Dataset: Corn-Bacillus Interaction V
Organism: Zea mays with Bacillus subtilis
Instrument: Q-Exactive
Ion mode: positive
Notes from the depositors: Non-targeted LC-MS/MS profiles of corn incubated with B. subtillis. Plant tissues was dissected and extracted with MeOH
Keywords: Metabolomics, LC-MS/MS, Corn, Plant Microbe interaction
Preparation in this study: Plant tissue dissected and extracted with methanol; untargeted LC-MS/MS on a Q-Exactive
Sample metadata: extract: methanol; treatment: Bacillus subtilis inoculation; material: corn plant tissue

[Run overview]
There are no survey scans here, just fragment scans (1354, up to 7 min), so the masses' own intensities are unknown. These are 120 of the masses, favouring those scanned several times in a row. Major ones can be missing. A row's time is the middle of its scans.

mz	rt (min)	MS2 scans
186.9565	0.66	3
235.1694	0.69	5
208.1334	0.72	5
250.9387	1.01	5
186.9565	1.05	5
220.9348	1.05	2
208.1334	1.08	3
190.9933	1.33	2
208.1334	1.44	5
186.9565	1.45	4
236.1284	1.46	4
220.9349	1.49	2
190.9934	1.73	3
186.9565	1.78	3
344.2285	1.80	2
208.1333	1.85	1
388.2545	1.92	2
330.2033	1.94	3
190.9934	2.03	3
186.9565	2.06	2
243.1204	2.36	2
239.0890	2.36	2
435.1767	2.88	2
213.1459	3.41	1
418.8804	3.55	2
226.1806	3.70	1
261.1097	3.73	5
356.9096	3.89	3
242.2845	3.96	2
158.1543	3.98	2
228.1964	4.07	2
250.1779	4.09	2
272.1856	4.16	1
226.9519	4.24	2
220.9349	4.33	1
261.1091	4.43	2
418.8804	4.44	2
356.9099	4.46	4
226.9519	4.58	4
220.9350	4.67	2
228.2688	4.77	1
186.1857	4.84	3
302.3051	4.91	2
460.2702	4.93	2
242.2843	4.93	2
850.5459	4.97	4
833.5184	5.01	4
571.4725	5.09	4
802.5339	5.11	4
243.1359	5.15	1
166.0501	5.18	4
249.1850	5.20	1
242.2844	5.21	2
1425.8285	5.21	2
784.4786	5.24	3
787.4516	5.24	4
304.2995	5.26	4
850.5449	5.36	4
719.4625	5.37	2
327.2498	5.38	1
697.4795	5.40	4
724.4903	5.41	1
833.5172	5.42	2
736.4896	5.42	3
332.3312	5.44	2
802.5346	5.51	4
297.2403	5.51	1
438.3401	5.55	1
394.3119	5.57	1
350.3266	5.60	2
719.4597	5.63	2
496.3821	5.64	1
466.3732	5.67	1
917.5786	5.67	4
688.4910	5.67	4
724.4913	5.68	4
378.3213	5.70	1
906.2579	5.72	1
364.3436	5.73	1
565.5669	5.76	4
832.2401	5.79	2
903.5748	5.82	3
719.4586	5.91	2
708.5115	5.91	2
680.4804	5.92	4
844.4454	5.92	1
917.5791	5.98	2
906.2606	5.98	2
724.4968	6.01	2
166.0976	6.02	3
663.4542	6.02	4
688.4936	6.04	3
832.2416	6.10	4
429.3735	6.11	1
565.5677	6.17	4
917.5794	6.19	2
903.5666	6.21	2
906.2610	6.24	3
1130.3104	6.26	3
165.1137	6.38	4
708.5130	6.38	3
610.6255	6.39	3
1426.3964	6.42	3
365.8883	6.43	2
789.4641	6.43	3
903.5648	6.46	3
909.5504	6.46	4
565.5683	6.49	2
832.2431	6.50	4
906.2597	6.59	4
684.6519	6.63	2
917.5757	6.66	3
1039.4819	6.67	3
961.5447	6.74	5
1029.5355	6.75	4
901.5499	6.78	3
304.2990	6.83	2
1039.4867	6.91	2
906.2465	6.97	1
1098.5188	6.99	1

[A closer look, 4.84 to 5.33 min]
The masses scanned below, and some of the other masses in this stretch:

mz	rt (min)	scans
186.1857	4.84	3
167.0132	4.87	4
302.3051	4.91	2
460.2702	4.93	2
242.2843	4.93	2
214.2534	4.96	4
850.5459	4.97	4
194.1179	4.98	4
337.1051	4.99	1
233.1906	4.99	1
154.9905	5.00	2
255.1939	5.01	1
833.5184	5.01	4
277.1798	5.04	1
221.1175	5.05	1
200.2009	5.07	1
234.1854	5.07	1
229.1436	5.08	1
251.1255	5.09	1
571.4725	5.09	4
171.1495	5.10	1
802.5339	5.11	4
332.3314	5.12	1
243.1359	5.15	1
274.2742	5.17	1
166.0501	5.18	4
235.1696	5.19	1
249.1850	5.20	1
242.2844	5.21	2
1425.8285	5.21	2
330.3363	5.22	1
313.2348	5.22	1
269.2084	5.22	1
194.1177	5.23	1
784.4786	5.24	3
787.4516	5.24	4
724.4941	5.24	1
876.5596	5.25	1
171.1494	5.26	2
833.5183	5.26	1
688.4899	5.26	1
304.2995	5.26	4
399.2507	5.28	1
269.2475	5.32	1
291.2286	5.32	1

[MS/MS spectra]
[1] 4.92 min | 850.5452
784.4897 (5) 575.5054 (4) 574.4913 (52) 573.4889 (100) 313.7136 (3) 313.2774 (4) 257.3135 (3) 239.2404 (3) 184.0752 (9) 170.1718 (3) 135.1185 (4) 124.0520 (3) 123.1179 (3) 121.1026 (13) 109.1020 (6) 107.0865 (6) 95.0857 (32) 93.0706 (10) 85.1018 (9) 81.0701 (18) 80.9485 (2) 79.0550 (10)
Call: Level 3: PI 34:3 | C43H77O13P | [M+NH4]+.
Peaks:
79.0550 C6H7+
81.0701 C6H9+
85.1018 C6H13+
93.0706 C7H9+
95.0857 C7H11+
107.0865 C8H11+
109.1020 C8H13+
573.4889 C37H65O4+

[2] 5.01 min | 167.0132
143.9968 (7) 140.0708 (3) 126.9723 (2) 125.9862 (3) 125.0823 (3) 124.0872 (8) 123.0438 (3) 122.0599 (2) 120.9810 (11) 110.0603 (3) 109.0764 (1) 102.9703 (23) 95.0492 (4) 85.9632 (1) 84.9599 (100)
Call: Likely inorganic or metal-containing ion. Estimated probability 0.80.

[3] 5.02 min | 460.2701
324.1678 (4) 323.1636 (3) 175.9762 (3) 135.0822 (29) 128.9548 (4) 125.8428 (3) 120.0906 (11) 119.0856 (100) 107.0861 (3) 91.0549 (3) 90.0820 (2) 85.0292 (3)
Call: Likely formula C26H34O6 ([M+NH4]+, ion C26H38NO6+). A better scan would help confirm this. Estimated probability 0.76.
Peaks:
119.0856 C9H11+

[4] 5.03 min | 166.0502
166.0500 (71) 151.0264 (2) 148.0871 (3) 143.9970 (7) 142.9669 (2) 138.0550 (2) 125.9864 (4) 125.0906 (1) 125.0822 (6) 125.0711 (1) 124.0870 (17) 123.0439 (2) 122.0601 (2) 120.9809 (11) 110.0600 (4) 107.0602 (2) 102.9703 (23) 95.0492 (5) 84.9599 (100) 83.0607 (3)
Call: Likely calcium adduct ion: CaC2H12N3O3+. Estimated probability 0.59.

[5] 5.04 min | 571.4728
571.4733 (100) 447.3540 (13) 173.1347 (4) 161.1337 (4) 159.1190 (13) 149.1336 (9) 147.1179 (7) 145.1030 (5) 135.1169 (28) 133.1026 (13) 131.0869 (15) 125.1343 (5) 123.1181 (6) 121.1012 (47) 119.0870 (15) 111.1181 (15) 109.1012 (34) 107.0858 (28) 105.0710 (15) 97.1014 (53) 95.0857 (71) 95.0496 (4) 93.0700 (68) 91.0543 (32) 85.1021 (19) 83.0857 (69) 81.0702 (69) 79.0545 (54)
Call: Best ion formula, uncertain: C37H63O4+.
Peaks:
79.0545 C6H7+
81.0702 C6H9+
83.0857 C6H11+
85.1021 C6H13+
91.0543 C7H7+
93.0700 C7H9+
95.0496 C6H7O+
95.0857 C7H11+
97.1014 C7H13+
107.0858 C8H11+
109.1012 C8H13+
121.1012 C9H13+
135.1169 C10H15+
147.1179 C11H15+
571.4733 C37H63O4+ (precursor)

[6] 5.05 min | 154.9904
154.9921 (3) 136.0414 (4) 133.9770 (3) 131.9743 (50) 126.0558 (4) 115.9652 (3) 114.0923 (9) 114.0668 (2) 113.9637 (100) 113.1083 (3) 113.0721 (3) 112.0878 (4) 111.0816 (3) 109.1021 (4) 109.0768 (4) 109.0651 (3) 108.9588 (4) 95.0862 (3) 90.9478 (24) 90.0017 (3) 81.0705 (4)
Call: Likely iron adduct ion: FeC4H7N2O+. Estimated probability 0.92.

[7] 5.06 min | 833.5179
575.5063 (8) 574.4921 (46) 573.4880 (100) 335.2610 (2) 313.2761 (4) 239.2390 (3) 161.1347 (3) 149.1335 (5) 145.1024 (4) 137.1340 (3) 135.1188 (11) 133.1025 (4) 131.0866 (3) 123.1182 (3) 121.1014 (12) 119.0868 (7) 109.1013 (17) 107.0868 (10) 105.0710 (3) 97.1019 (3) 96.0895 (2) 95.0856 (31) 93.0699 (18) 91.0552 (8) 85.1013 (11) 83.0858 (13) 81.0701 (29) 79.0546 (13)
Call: Comes out with scan 1, and the two masses fit one molecule, C43H77O13P, as [M+NH4]+ there and [M+H]+ here. Tentatively the lipid PI 34:3 (C43H77O13P, [M+H]+). Estimated probability 0.52.
Peaks:
79.0546 C6H7+
81.0701 C6H9+
83.0858 C6H11+
85.1013 C6H13+
91.0552 C7H7+
93.0699 C7H9+
95.0856 C7H11+
109.1013 C8H13+
121.1014 C9H13+
149.1335 C11H17+
573.4880 C37H65O4+
575.5063 C37H67O4+

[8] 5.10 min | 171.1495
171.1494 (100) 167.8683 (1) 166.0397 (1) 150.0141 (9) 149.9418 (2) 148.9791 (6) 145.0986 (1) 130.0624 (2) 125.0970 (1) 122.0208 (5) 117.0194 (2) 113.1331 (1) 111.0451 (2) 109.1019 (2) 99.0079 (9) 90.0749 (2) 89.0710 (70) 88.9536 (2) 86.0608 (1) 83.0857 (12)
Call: Likely formula C9H18N2O ([M+H]+, ion C9H19N2O+). A better scan would help confirm this. Estimated probability 0.87.
Chance of each structure for C9H18N2O [M+H]+:
1-Cyclohexyl-3-ethylurea, CCNC(=O)NC1CCCCC1: 11%
other: 89%
Peaks:
83.0857 C6H11+ (loss of C3H8N2O)
89.0710 C3H9N2O+ (loss of C6H10)
171.1494 C9H19N2O+ (precursor)

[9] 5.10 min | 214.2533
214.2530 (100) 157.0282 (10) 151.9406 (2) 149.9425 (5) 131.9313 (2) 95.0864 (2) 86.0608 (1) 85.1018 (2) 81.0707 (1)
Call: Composition C14H32N+; not identified further. A better scan would help confirm this.

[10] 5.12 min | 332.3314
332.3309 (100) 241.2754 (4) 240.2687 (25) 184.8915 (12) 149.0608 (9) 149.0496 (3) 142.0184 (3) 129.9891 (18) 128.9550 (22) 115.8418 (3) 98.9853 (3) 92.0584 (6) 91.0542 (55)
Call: [M]+ of C23H42N; probably Benzyl-dimethyl-tetradecylammonium, CCCCCCCCCCCCCC[N+](C)(C)Cc1ccccc1 or a near isomer. Estimated probability 0.87. Class: Benzene and substituted derivatives.
Peaks:
91.0542 C7H7+
240.2687 C16H34N+ (loss of C7H8)
332.3309 C23H42N+ (precursor)

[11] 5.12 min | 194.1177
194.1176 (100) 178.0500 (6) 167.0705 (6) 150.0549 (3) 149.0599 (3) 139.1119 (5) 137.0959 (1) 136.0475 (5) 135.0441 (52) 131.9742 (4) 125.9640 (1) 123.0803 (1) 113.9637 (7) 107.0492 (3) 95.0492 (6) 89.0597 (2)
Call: Best ion formula, uncertain: C11H16NO2+. Estimated probability 0.79.
Peaks:
95.0492 C6H7O+ (loss of C5H9NO)
107.0492 C7H7O+ (loss of C4H9NO)
135.0441 C8H7O2+ (loss of C3H9N)
139.1119 C9H15O+ (loss of C2HNO)
149.0599 C9H9O2+ (loss of C2H7N)
150.0549 C8H8NO2+ (loss of C3H8)
194.1176 C11H16NO2+ (precursor)

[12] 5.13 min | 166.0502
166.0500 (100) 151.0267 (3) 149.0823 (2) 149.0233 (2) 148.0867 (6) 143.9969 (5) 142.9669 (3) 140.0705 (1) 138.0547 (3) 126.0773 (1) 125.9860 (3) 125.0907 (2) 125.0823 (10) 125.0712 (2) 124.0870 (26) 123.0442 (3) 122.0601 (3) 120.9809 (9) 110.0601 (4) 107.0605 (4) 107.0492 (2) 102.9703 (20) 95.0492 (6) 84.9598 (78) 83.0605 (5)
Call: Composition C8H8NO3+; not identified further. A better scan would help confirm this. Some main peaks are unassigned, so the spectrum may be mixed.

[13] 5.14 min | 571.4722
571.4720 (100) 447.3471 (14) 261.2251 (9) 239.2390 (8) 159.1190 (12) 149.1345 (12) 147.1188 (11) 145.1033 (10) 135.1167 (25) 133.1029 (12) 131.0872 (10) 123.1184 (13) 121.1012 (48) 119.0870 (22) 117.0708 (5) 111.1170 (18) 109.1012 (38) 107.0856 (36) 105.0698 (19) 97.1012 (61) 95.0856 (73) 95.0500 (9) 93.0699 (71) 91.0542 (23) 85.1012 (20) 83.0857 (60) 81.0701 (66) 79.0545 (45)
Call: Best ion formula, uncertain: C37H63O4+.
Peaks:
79.0545 C6H7+
81.0701 C6H9+
83.0857 C6H11+
85.1012 C6H13+
91.0542 C7H7+
93.0699 C7H9+
95.0500 C6H7O+
95.0856 C7H11+
97.1012 C7H13+
105.0698 C8H9+
107.0856 C8H11+
109.1012 C8H13+
111.1170 C8H15+
117.0708 C9H9+
121.1012 C9H13+
135.1167 C10H15+
447.3471 C28H47O4+ (loss of C9H16)
571.4720 C37H63O4+ (precursor)

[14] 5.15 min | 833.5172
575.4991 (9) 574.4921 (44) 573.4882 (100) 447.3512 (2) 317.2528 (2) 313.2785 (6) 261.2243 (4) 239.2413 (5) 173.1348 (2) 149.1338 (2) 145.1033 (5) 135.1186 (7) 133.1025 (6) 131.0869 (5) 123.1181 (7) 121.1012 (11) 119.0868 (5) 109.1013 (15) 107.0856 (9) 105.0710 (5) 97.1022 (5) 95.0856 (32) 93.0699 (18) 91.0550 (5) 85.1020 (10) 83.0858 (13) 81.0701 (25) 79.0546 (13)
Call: This mass peaks at the same time as that of scan 1, and the two masses fit one molecule, C43H77O13P, as [M+NH4]+ there and [M+H]+ here. Tentatively the lipid PI 34:3 (C43H77O13P, [M+H]+). Estimated probability 0.52.
Peaks:
79.0546 C6H7+
81.0701 C6H9+
83.0858 C6H11+
85.1020 C6H13+
91.0550 C7H7+
93.0699 C7H9+
95.0856 C7H11+
107.0856 C8H11+
109.1013 C8H13+
121.1012 C9H13+
573.4882 C37H65O4+

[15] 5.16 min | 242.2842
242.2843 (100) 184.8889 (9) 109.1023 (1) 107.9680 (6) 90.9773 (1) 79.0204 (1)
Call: Composition C16H36N+; not identified further.

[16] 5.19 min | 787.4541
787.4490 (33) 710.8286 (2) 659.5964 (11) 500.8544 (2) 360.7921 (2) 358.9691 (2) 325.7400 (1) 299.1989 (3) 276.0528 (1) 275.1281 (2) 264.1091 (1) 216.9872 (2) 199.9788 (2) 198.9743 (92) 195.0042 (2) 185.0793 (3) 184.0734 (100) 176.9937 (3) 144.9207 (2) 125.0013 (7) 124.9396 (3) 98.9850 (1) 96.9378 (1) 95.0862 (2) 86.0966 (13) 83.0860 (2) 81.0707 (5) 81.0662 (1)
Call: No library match. Formula: undetermined. Fragments with one fitting formula: 86.0966 C5H12N+, 81.0707 C6H9+.

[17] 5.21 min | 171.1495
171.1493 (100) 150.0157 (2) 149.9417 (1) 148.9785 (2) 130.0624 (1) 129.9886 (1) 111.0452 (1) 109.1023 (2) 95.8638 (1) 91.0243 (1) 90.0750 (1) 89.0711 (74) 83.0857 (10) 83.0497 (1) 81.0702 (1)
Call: Likely formula C9H18N2O ([M+H]+, ion C9H19N2O+). Estimated probability 0.88.
Chance of each structure for C9H18N2O [M+H]+:
3-Cyclohexyl-1,1-dimethylurea, CN(C)C(=O)NC1CCCCC1: 19%
1-Cyclohexyl-3-ethylurea, CCNC(=O)NC1CCCCC1: 5%
other: 76%
Peaks:
83.0857 C6H11+ (loss of C3H8N2O)
89.0711 C3H9N2O+ (loss of C6H10)
171.1493 C9H19N2O+ (precursor)

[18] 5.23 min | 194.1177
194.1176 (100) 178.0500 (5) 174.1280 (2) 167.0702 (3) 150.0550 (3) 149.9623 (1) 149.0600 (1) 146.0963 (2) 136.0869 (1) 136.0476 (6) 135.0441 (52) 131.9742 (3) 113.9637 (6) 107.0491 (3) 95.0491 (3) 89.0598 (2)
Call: Best ion formula, uncertain: C11H16NO2+. Estimated probability 0.79.
Peaks:
95.0491 C6H7O+ (loss of C5H9NO)
107.0491 C7H7O+ (loss of C4H9NO)
135.0441 C8H7O2+ (loss of C3H9N)
146.0963 C10H12N+ (loss of CH4O2)
150.0550 C8H8NO2+ (loss of C3H8)
194.1176 C11H16NO2+ (precursor)

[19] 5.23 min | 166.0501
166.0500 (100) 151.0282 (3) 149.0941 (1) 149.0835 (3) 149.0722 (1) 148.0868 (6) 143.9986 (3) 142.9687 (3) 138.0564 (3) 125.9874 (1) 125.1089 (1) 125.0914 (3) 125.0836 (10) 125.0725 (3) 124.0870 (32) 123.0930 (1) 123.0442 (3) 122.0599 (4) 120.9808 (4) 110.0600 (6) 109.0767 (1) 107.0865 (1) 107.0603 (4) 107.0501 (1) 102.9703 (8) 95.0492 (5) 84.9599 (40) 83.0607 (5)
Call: Composition C8H8NO3+; not identified further. A better scan would help confirm this.

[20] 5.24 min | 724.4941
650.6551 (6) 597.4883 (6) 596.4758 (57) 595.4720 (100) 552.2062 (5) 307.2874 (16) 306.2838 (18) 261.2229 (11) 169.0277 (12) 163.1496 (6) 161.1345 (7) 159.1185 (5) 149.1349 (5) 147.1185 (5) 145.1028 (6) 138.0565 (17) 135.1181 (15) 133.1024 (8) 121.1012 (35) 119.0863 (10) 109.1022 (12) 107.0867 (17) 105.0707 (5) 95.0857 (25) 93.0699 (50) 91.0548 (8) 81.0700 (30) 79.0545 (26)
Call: Best ion formula, uncertain: C40H71NO8P+. Estimated probability 0.86.
Peaks:
79.0545 C6H7+
81.0700 C6H9+
91.0548 C7H7+
93.0699 C7H9+
95.0857 C7H11+
105.0707 C8H9+
109.1022 C8H13+
119.0863 C9H11+
121.1012 C9H13+
261.2229 C18H29O+
597.4883 C39H65O4+ (loss of CH6NO4P)

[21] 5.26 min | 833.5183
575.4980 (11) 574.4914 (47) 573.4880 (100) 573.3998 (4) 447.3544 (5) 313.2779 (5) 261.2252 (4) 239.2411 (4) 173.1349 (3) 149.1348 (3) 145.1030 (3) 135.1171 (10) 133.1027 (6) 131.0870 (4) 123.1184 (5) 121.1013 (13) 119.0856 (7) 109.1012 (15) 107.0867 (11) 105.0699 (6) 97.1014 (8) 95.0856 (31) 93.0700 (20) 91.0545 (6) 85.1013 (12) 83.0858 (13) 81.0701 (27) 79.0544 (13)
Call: Tentatively the lipid PI 34:3 (C43H77O13P, [M+H]+). Estimated probability 0.52.
Peaks:
79.0544 C6H7+
81.0701 C6H9+
83.0858 C6H11+
85.1013 C6H13+
91.0545 C7H7+
93.0700 C7H9+
95.0856 C7H11+
97.1014 C7H13+
105.0699 C8H9+
109.1012 C8H13+
119.0856 C9H11+
121.1013 C9H13+
135.1171 C10H15+
573.4880 C37H65O4+

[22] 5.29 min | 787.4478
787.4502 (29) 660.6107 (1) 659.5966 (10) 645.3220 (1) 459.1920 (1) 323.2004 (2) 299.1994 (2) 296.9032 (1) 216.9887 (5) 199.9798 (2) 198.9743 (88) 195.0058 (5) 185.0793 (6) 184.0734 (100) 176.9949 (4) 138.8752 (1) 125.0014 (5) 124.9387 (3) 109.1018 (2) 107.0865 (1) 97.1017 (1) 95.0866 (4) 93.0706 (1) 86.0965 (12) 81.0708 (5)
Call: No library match. Formula: undetermined. Fragments with one fitting formula: 86.0965 C5H12N+, 81.0708 C6H9+.

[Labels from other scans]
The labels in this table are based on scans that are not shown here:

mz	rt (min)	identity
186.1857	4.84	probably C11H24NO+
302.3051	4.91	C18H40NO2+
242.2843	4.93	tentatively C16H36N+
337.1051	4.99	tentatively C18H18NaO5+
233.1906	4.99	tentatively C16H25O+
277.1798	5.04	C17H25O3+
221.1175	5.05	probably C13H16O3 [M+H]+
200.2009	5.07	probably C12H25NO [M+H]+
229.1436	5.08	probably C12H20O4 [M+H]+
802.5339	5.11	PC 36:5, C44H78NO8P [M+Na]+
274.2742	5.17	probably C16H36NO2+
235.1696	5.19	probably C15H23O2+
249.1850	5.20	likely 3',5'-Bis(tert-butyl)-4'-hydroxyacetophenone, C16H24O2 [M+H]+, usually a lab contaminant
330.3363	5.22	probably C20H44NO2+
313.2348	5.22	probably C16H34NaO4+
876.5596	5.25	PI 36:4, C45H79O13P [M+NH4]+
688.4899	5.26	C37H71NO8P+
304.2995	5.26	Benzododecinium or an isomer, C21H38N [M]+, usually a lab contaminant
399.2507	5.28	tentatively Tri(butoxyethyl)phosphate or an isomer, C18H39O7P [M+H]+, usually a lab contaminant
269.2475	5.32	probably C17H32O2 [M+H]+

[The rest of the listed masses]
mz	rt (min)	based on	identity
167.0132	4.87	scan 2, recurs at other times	probably an inorganic or metal-containing ion (perhaps background, or a peak's tail)
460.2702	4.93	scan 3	probably C26H34O6 [M+NH4]+
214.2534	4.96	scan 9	probably C14H32N+
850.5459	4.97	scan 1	PI 34:3, C43H77O13P [M+NH4]+
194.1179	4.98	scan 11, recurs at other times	tentatively C11H16NO2+ (perhaps background, or a peak's tail)
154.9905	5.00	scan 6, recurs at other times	probably an iron adduct ion (perhaps background, or a peak's tail)
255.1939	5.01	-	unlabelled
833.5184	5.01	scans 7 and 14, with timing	probably [M+H]+ of the molecule that gives 850.5459 (PI 34:3)
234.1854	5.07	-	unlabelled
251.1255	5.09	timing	probably [M+Na]+ of the molecule that gives 229.1436 (C12H20O4)
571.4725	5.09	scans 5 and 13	tentatively C37H63O4+
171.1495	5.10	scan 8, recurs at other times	probably C9H18N2O [M+H]+ (perhaps background, or a peak's tail)
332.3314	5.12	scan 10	likely Benzyl-dimethyl-tetradecylammonium or an isomer, C23H42N [M]+, usually a lab contaminant
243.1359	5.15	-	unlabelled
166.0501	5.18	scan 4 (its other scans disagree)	probably a calcium adduct ion
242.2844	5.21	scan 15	probably C16H36N+
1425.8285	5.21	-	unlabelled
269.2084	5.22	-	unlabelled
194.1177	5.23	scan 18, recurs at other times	tentatively C11H16NO2+ (perhaps background, or a peak's tail)
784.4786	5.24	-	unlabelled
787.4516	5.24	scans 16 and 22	unlabelled
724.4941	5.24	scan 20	tentatively C40H71NO8P+
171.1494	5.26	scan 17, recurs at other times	probably C9H18N2O [M+H]+ (perhaps background, or a peak's tail)
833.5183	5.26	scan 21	tentatively PI 34:3, C43H77O13P [M+H]+
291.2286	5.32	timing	probably [M+Na]+ of the molecule that gives 269.2475 (C17H32O2)

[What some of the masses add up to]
- At 4.97 min, 2 masses probably come from one molecule, PI 34:3 (C43H77O13P): 850.5459 [M+NH4]+ and 833.5184 [M+H]+.
- At 5.08 min, 2 masses probably come from one molecule, C12H20O4: 229.1436 [M+H]+ and 251.1255 [M+Na]+.
- At 5.32 min, 2 masses probably come from one molecule, C17H32O2: 269.2475 [M+H]+ and 291.2286 [M+Na]+.